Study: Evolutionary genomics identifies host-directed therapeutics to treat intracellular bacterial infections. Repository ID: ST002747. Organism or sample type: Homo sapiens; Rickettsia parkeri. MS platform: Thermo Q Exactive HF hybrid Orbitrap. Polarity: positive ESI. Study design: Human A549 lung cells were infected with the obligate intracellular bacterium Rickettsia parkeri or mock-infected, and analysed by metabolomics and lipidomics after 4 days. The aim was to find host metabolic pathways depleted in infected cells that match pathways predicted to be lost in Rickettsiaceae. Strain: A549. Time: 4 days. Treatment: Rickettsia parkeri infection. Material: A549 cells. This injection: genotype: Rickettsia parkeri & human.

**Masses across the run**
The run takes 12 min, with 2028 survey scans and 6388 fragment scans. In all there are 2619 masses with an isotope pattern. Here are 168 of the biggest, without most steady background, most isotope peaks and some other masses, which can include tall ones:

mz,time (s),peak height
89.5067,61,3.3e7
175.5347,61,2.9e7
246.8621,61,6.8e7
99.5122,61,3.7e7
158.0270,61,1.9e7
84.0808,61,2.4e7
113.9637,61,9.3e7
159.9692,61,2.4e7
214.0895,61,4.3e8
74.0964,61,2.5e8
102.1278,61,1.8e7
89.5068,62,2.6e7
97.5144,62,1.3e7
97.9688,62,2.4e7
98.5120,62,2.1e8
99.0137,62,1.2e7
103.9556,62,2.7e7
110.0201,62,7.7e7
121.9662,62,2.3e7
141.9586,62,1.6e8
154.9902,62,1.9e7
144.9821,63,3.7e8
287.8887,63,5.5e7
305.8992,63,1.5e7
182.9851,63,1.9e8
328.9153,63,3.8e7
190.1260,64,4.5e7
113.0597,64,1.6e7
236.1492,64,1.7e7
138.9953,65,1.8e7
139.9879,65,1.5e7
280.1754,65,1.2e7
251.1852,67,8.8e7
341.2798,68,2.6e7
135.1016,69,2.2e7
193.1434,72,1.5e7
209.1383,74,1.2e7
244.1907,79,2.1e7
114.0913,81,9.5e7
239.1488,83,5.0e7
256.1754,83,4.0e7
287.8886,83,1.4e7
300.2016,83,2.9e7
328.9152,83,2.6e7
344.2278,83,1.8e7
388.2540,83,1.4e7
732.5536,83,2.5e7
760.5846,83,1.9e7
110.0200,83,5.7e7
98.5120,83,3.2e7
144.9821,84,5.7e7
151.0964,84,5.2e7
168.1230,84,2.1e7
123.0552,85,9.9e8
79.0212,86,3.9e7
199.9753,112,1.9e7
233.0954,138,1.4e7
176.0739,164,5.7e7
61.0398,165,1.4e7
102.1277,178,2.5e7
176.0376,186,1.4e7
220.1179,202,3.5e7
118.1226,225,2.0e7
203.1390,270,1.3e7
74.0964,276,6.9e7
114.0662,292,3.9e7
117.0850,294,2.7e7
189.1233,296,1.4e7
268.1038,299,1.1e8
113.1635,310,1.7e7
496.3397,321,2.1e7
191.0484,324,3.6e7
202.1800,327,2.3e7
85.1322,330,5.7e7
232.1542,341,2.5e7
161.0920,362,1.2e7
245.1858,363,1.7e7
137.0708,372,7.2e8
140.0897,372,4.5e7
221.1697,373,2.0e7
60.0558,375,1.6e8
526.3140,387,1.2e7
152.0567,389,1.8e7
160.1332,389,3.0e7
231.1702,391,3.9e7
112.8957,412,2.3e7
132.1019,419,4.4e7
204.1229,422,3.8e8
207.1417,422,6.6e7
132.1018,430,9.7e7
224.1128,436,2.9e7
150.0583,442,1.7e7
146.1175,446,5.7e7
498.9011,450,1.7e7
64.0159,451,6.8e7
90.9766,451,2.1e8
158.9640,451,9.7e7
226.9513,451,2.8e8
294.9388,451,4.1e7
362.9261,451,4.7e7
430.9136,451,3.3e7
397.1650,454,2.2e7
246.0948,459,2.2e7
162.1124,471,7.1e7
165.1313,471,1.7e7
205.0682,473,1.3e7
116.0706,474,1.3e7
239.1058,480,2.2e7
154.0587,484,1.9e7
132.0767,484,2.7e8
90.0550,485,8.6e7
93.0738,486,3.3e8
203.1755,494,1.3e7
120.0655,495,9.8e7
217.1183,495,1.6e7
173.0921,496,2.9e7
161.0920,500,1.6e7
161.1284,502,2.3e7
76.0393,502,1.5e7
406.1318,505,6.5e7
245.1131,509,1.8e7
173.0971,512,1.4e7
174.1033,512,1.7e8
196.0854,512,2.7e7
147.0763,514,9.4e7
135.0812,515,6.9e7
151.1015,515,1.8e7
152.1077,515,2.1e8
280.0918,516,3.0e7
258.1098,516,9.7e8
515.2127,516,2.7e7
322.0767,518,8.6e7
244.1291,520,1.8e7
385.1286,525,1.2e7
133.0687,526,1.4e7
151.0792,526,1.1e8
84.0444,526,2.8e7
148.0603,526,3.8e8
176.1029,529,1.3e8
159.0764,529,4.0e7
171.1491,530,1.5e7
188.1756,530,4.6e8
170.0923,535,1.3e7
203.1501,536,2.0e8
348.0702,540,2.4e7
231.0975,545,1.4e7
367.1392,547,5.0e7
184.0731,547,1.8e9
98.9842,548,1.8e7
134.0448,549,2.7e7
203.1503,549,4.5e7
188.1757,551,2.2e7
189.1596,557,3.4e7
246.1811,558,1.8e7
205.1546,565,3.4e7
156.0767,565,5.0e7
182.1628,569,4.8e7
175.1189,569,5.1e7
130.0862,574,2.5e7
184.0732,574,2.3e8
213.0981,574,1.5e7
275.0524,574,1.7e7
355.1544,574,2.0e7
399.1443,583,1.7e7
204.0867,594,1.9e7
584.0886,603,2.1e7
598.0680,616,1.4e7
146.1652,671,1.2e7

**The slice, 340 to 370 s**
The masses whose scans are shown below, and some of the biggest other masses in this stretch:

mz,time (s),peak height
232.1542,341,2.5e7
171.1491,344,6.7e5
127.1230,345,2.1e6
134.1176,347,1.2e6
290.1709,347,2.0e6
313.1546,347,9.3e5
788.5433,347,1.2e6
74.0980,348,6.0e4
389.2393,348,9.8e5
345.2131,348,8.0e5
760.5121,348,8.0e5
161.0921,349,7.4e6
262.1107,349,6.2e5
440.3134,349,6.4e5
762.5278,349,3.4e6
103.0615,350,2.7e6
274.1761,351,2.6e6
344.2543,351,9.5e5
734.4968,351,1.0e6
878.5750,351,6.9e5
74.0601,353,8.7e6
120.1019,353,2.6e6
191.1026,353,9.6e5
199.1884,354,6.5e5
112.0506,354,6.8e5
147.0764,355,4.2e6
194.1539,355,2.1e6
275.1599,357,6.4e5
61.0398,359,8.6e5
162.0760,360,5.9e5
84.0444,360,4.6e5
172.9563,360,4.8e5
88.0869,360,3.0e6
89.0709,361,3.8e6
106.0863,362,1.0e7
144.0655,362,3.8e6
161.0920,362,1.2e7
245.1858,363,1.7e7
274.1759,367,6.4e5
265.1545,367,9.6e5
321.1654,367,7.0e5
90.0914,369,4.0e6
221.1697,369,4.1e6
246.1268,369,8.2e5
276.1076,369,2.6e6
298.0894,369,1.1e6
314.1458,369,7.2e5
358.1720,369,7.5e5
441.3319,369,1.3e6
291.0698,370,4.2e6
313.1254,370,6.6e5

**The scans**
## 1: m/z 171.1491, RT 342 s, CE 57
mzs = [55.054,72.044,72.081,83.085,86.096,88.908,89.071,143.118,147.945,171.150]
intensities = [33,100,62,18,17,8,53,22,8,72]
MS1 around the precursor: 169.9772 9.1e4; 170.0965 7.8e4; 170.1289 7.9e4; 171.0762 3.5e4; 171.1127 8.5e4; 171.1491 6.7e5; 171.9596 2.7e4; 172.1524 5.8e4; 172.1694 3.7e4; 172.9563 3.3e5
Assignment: Ion C9H19N2O+, likely [M+H]+ of C9H18N2O; structure open. (p = 0.97).
Peak assignments: 171.150 = C9H19N2O+ precursor | 143.118 = C7H15N2O+ (C2H4 lost) | 89.071 = C3H9N2O+ (C6H10 lost) | 86.096 = C5H12N+ (C4H7NO lost) | 83.085 = C6H11+ (C3H8N2O lost) | 72.081 = C4H10N+ (C5H9NO lost) | 72.044 = C3H6NO+ (C6H13N lost) | 55.054 = C4H7+
Structure candidates for C9H18N2O [M+H]+, most likely first: 0.17 3-Cyclohexyl-1,1-dimethylurea, CN(C)C(=O)NC1CCCCC1 | 0.83 something else

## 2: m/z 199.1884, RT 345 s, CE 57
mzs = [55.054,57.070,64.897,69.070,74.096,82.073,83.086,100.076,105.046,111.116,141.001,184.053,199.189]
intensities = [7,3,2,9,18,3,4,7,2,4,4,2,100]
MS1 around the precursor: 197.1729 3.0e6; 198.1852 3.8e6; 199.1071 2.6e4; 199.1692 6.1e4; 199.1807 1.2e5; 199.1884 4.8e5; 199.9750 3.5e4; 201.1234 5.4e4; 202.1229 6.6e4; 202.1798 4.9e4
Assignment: [M+H]+ of C12H23NO; best candidate, uncertain: Azacyclotridecan-2-one, O=C1CCCCCCCCCCCN1. The selected precursor is its M+1 isotope peak. (p = 0.55)

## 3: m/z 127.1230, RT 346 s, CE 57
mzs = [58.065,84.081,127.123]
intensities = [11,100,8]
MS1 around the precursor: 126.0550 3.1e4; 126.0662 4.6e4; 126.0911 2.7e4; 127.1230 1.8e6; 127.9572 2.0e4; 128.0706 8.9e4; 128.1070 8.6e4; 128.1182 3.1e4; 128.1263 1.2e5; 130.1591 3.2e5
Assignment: Composition C7H15N2+; not identified further. (p = 1.00).
Peak assignments: 127.123 = C7H15N2+ precursor | 84.081 = C5H10N+ (C2H5N lost) | 58.065 = C3H8N+ (C4H7N lost)

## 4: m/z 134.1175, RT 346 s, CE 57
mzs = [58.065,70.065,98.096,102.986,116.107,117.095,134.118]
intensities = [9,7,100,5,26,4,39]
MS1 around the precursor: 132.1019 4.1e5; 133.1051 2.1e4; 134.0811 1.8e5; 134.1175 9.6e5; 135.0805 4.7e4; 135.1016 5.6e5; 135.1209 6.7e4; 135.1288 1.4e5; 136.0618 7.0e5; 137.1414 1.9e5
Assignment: Likely Diisopropanolamine, CC(O)CNCC(C)O (C6H15NO2, [M+H]+). (p = 0.89). Likely class: Organooxygen compounds.
Peak assignments: 134.118 = C6H16NO2+ precursor | 116.107 = C6H14NO+ (H2O lost) | 98.096 = C6H12N+ (2 H2O lost) | 70.065 = C4H8N+ | 58.065 = C3H8N+ (C3H8O2 lost)
Structure candidates for C6H15NO2 [M+H]+, most likely first: 0.89 Diisopropanolamine, CC(O)CNCC(C)O | 0.11 something else

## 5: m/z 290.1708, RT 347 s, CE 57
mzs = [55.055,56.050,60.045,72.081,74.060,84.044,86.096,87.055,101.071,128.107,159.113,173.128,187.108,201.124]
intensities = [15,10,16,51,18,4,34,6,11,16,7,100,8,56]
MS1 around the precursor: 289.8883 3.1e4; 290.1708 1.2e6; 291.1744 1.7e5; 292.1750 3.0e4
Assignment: Ion C12H24N3O5+, likely [M+H]+ of C12H23N3O5; structure open. (p = 0.98).
Peak assignments: 201.124 = C9H17N2O3+ (C3H7NO2 lost) | 187.108 = C8H15N2O3+ | 173.128 = C8H17N2O2+ | 159.113 = C7H15N2O2+ | 128.107 = C7H14NO+ | 101.071 = C4H9N2O+ | 87.055 = C3H7N2O+ | 86.096 = C5H12N+ | 84.044 = C4H6NO+ | 74.060 = C3H8NO+ | 72.081 = C4H10N+ | 60.045 = C2H6NO+ | 56.050 = C3H6N+ | 55.055 = C4H7+
Structure candidates for C12H23N3O5 [M+H]+, most likely first: 0.07 Ser-Ile-Ala, CCC(C)C(NC(=O)C(N)CO)C(=O)NC(C)C(=O)O | 0.05 Leu-Ser-Ala, CC(C)CC(N)C(=O)NC(CO)C(=O)NC(C)C(=O)O | 0.05 Ser-Leu-Ala, CC(C)CC(NC(=O)C(N)CO)C(=O)NC(C)C(=O)O | 0.83 something else

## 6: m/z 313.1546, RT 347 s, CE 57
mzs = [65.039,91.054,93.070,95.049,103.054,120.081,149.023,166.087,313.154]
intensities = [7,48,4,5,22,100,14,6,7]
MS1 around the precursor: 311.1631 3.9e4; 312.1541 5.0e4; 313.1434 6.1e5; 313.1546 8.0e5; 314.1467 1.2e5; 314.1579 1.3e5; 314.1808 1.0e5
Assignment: [M+H]+ of C18H20N2O3. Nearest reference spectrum Phe-Phe, C(c1ccccc1)C(N)C(=O)NC(Cc1ccccc1)C(=O)O; the fit is partial, so an isomer is as likely. Compound class: Organic acids and derivatives > Carboxylic acids and derivatives.
Peak assignments: 313.154 = C18H21N2O3+ precursor | 166.087 = C9H12NO2+ | 120.081 = C8H10N+ | 103.054 = C8H7+ | 95.049 = C6H7O+ | 93.070 = C7H9+ | 91.054 = C7H7+

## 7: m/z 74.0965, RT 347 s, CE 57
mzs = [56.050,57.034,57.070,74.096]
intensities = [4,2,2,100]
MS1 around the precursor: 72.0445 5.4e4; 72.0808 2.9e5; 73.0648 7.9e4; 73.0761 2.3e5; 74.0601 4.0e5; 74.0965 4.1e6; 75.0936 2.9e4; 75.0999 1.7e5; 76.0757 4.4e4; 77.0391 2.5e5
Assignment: Ion formula probably C4H12N+. May be an in-source fragment.

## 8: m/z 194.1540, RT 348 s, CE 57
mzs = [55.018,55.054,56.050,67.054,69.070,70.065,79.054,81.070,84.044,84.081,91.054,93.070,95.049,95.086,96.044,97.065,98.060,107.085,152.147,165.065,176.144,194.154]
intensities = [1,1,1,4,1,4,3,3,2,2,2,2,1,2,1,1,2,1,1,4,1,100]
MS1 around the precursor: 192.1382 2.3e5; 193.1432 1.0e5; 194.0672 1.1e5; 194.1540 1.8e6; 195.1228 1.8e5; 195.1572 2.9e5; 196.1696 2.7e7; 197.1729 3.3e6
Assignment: Ion C12H20NO+, likely [M+H]+ of C12H19NO; structure open. (p = 0.84).
Peak assignments: 194.154 = C12H20NO+ precursor | 176.144 = C12H18N+ (H2O lost) | 107.085 = C8H11+ (C4H9NO lost) | 98.060 = C5H8NO+ (C7H12 lost) | 97.065 = C6H9O+ (C6H11N lost) | 96.044 = C5H6NO+ (C7H14 lost) | 95.086 = C7H11+ (C5H9NO lost) | 95.049 = C6H7O+ (C6H13N lost) | 93.070 = C7H9+ | 91.054 = C7H7+ | 84.081 = C5H10N+ | 84.044 = C4H6NO+ | 81.070 = C6H9+ | 79.054 = C6H7+ | 70.065 = C4H8N+ | 69.070 = C5H9+ | 67.054 = C5H7+ | 56.050 = C3H6N+ | 55.054 = C4H7+ | 55.018 = C3H3O+
Structure candidates for C12H19NO [M+H]+, most likely first: 0.15 1-azatricyclo[7.3.1.05,13]tridecan-2-one, O=C1CCC2CCCC3CCCN1C32 | 0.06 4-methyl-9-azatricyclo[7.3.0.03,5]dodecan-8-one, CC1C2CCC(=O)N3CCCC3CC12 | 0.05 C=CCC1CCCC(=O)N2CCCC12 | 0.74 something else

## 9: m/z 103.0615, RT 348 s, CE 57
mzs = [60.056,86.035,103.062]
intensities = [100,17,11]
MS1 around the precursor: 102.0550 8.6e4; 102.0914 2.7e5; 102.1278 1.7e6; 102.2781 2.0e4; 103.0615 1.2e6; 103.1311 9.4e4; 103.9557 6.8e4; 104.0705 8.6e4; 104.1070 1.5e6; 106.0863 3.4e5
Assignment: Ion C2H7N4O+, likely [M+H]+ of C2H6N4O; structure open. (p = 0.98).
Structure candidates for C2H6N4O [M+H]+, most likely first: 0.11 Guanylurea, NC(=O)N=C(N)N | 0.89 something else

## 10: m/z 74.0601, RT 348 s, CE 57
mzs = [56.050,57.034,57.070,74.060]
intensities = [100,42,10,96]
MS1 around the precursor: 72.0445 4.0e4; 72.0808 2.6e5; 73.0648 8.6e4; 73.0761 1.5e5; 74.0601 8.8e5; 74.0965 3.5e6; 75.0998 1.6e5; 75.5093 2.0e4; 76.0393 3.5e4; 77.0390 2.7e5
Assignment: Ion C3H8NO+, likely [M+H]+ of C3H7NO; structure open. (p = 0.92) The spectrum may be mixed.
Peak assignments: 74.060 = C3H8NO+ precursor | 57.034 = C3H5O+ (NH3 lost) | 56.050 = C3H6N+ (H2O lost)
Structure candidates for C3H7NO [M+H]+, most likely first: 0.32 Aminoacetone, CC(=O)CN | 0.68 something else

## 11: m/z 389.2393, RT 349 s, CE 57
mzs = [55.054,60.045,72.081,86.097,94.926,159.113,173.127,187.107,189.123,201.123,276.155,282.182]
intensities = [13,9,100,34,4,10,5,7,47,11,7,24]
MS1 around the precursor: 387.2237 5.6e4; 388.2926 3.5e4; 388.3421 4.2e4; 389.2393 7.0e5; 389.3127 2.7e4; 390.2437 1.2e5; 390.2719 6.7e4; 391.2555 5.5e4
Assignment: Ion C17H33N4O6+, likely [M+H]+ of C17H32N4O6; structure open. (p = 0.99). Likely class: Polypeptides.
Peak assignments: 276.155 = C11H22N3O5+ | 201.123 = C9H17N2O3+ | 189.123 = C8H17N2O3+ | 187.107 = C8H15N2O3+ | 159.113 = C7H15N2O2+ | 86.097 = C5H12N+ | 72.081 = C4H10N+ | 60.045 = C2H6NO+ | 55.054 = C4H7+
Structure candidates for C17H32N4O6 [M+H]+, most likely first: 0.13 CC(C)CC(N)C(=O)NC(CO)C(=O)NC(C(=O)NC(C)C(=O)O)C(C)C (in silico) | 0.87 something else

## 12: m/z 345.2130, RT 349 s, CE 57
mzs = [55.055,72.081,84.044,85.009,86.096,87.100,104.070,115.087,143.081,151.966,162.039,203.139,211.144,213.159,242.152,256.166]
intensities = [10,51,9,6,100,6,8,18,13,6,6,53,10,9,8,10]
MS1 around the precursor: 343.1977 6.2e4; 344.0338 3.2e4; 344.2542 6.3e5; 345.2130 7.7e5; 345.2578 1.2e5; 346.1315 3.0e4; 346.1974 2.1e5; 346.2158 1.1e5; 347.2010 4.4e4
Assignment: Ion C15H29N4O5+, likely [M+H]+ of C15H28N4O5; structure open. (p = 0.95). Likely class: Polypeptides.
Peak assignments: 256.166 = C12H22N3O3+ (C3H7NO2 lost) | 213.159 = C11H21N2O2+ | 211.144 = C11H19N2O2+ | 203.139 = C9H19N2O3+ | 162.039 = C5H8NO5+ | 143.081 = C6H11N2O2+ | 115.087 = C5H11N2O+ | 104.070 = C4H10NO2+ | 86.096 = C5H12N+ | 84.044 = C4H6NO+ | 72.081 = C4H10N+ | 55.055 = C4H7+
Structure candidates for C15H28N4O5 [M+H]+, most likely first: 0.13 CC(C)CC(NC(=O)C(C)NC(=O)C(C)N)C(=O)NC(C)C(=O)O (in silico) | 0.07 CCC(C)C(NC(=O)C(C)NC(=O)C(C)N)C(=O)NC(C)C(=O)O (in silico) | 0.80 something else

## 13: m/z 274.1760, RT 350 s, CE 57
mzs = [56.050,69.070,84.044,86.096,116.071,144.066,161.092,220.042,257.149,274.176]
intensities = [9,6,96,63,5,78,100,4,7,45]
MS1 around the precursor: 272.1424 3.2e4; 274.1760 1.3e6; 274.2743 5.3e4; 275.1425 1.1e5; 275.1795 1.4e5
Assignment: Ion C12H24N3O4+, likely [M+H]+ of C12H23N3O4; structure open. (p = 0.99). Likely class: Carboxylic acids and derivatives.
Peak assignments: 274.176 = C12H24N3O4+ precursor | 257.149 = C12H21N2O4+ (NH3 lost) | 161.092 = C6H13N2O3+ | 144.066 = C6H10NO3+ | 116.071 = C5H10NO2+ | 86.096 = C5H12N+ | 84.044 = C4H6NO+ | 69.070 = C5H9+ | 56.050 = C3H6N+
Structure candidates for C12H23N3O4 [M+H]+, most likely first: 0.13 COC(=O)C(CCC(N)=O)NC(=O)C(N)CC(C)C (in silico) | 0.05 CCC(C)C(N)C(=O)NC(CCC(N)=O)C(=O)OC (in silico) | 0.82 something else

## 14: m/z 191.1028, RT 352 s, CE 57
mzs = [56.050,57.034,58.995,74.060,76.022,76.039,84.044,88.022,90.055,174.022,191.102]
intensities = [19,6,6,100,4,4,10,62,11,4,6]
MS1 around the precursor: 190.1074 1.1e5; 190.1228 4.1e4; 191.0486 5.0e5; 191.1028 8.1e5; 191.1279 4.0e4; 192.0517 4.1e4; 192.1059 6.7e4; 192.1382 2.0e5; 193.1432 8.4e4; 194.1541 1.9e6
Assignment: Ion C7H15N2O4+, likely [M+H]+ of C7H14N2O4; structure open. (p = 0.99). Likely class: Carboxylic acids and derivatives.
Peak assignments: 191.102 = C7H15N2O4+ precursor | 90.055 = C3H8NO2+ | 84.044 = C4H6NO+ | 76.039 = C2H6NO2+ | 74.060 = C3H8NO+ | 57.034 = C3H5O+ | 56.050 = C3H6N+
Structure candidates for C7H14N2O4 [M+H]+, most likely first: 0.11 H-thr-ala-oh, CC(NC(=O)C(N)C(C)O)C(=O)O | 0.89 something else

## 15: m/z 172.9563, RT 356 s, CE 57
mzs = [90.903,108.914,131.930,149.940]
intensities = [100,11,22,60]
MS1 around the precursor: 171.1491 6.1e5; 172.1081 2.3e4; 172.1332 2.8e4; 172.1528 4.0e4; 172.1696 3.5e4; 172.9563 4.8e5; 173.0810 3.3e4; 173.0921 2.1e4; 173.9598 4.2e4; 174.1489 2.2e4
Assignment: Reads as inorganic or metal-containing ion. (p = 0.80)

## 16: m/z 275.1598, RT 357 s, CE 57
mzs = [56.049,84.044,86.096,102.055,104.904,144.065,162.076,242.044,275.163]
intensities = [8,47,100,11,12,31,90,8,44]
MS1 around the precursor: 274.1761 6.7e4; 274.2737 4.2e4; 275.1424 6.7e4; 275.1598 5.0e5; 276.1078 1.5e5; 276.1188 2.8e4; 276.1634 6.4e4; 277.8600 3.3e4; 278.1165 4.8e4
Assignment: Ion C12H23N2O5+, likely [M+H]+ of C12H22N2O5; structure open. (p = 0.99). Likely class: Carboxylic acids and derivatives.
Peak assignments: 275.163 = C12H23N2O5+ precursor | 162.076 = C6H12NO4+ | 144.065 = C6H10NO3+ | 102.055 = C4H8NO2+ | 86.096 = C5H12N+ | 84.044 = C4H6NO+ | 56.049 = C3H6N+
Structure candidates for C12H22N2O5 [M+H]+, most likely first: 0.11 COC(=O)C(CCC(=O)O)NC(=O)C(N)CC(C)C (in silico) | 0.89 something else

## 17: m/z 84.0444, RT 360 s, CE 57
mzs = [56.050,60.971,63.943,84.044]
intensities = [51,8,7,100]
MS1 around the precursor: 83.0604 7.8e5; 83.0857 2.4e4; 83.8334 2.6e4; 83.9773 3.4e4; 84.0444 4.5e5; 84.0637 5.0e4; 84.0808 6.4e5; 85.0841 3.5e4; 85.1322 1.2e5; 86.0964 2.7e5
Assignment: Composition C4H6NO+; not identified further. May be an in-source fragment. (p = 0.97).
Peak assignments: 84.044 = C4H6NO+ precursor | 56.050 = C3H6N+ (CO lost)

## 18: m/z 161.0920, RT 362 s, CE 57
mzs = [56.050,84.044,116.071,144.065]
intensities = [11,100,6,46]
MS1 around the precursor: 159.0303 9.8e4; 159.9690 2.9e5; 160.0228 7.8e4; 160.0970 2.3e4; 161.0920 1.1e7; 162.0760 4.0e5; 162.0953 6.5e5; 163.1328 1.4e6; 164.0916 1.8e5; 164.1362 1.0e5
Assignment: [M+H]+ of C6H12N2O3; best candidate, uncertain: Methyl 2,5-diamino-5-oxopentanoate, COC(=O)C(N)CCC(N)=O. (p = 0.64). Likely class: Carboxylic acids and derivatives.
Peak assignments: 144.065 = C6H10NO3+ (NH3 lost) | 116.071 = C5H10NO2+ (CH3NO lost) | 84.044 = C4H6NO+ (C2H7NO2 lost) | 56.050 = C3H6N+
Structure candidates for C6H12N2O3 [M+H]+, most likely first: 0.64 Methyl 2,5-diamino-5-oxopentanoate, COC(=O)C(N)CCC(N)=O | 0.36 something else

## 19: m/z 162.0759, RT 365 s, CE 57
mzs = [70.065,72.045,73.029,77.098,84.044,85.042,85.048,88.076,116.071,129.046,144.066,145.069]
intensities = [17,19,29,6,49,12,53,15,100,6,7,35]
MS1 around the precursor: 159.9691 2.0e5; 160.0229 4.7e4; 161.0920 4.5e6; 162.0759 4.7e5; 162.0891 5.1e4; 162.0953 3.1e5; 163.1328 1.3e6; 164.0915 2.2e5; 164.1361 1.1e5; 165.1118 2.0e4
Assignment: Ion C6H12NO4+, likely [M+H]+ of C6H11NO4; structure open. (p = 0.95). Likely class: Carboxylic acids and derivatives.
Peak assignments: 144.066 = C6H10NO3+ (H2O lost) | 116.071 = C5H10NO2+ (CH2O2 lost) | 88.076 = C4H10NO+ (C2H2O3 lost) | 84.044 = C4H6NO+ (C2H6O3 lost) | 73.029 = C3H5O2+ (C3H7NO2 lost) | 72.045 = C3H6NO+ (C3H6O3 lost) | 70.065 = C4H8N+ (C2H4O4 lost)

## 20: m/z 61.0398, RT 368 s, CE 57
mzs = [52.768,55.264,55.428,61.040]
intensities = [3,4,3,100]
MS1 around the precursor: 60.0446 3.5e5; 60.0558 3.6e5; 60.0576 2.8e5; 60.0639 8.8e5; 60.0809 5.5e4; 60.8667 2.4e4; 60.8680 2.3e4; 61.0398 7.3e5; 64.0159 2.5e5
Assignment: Composition CH5N2O+; not identified further. May be an in-source fragment.

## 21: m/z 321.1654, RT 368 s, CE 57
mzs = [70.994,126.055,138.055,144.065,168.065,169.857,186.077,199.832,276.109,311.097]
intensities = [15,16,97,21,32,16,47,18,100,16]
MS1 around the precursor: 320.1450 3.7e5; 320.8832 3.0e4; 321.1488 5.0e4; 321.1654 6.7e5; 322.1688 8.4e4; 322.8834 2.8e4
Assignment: Composition C13H25N2O7+; not identified further. (p = 1.00). Likely class: Organooxygen compounds.
Peak assignments: 276.109 = C11H18NO7+ (C2H7N lost) | 186.077 = C8H12NO4+ | 168.065 = C8H10NO3+ | 144.065 = C6H10NO3+ | 138.055 = C7H8NO2+ | 126.055 = C6H8NO2+

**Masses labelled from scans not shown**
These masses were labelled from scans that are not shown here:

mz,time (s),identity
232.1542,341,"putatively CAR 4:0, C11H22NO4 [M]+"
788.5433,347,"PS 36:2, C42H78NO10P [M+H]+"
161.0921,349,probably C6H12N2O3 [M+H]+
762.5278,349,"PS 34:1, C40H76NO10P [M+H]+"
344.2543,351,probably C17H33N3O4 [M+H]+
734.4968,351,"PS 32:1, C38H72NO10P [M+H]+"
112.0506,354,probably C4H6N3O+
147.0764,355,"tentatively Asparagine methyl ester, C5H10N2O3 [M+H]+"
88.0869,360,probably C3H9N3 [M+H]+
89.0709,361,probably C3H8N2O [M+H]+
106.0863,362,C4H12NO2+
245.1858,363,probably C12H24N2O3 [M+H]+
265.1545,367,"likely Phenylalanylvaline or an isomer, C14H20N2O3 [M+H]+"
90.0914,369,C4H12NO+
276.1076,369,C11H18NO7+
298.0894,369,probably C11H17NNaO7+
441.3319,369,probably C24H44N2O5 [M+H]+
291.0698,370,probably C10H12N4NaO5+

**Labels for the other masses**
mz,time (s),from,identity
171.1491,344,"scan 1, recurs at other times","probably C9H18N2O [M+H]+ (perhaps background, or a peak's tail)"
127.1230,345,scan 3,C7H15N2+
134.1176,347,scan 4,"likely Diisopropanolamine, C6H15NO2 [M+H]+, usually a lab contaminant"
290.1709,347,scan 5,probably C12H23N3O5 [M+H]+
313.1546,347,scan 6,"tentatively Phe-Phe or an isomer, C18H20N2O3 [M+H]+"
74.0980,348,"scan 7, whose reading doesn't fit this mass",unknown
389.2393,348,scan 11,probably C17H32N4O6 [M+H]+
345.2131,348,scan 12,probably C15H28N4O5 [M+H]+
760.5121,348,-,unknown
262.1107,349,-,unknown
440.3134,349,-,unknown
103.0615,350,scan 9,probably C2H6N4O [M+H]+
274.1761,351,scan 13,probably C12H23N3O4 [M+H]+
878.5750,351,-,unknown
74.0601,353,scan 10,probably C3H7NO [M+H]+ (the spectrum may be mixed)
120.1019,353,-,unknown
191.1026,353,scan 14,probably C7H14N2O4 [M+H]+
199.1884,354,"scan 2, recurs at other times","perhaps an isotope peak of C12H24NO+ (perhaps background, or a peak's tail)"
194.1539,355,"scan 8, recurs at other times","probably C12H19NO [M+H]+ (perhaps background, or a peak's tail)"
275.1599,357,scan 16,probably C12H22N2O5 [M+H]+
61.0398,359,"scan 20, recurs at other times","probably CH5N2O+ (perhaps background, or a peak's tail)"
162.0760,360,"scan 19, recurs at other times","probably C6H11NO4 [M+H]+ (perhaps background, or a peak's tail)"
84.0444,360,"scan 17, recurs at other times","C4H6NO+ (perhaps background, or a peak's tail)"
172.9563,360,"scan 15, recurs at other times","probably an inorganic or metal-containing ion (perhaps background, or a peak's tail)"
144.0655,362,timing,"probably [M+H-NH3]+ of the molecule that gives 161.0920 (tentatively Methyl 2,5-diamino-5-oxopentanoate)"
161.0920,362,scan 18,"tentatively Methyl 2,5-diamino-5-oxopentanoate, C6H12N2O3 [M+H]+"
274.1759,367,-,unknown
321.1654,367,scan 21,C13H25N2O7+
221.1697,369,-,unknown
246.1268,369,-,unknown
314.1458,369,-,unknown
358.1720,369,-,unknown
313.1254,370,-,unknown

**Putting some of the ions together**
- At 362 s, 2 masses probably come from one molecule, tentatively Methyl 2,5-diamino-5-oxopentanoate (C6H12N2O3): 161.0920 [M+H]+ and 144.0655 [M+H-NH3]+.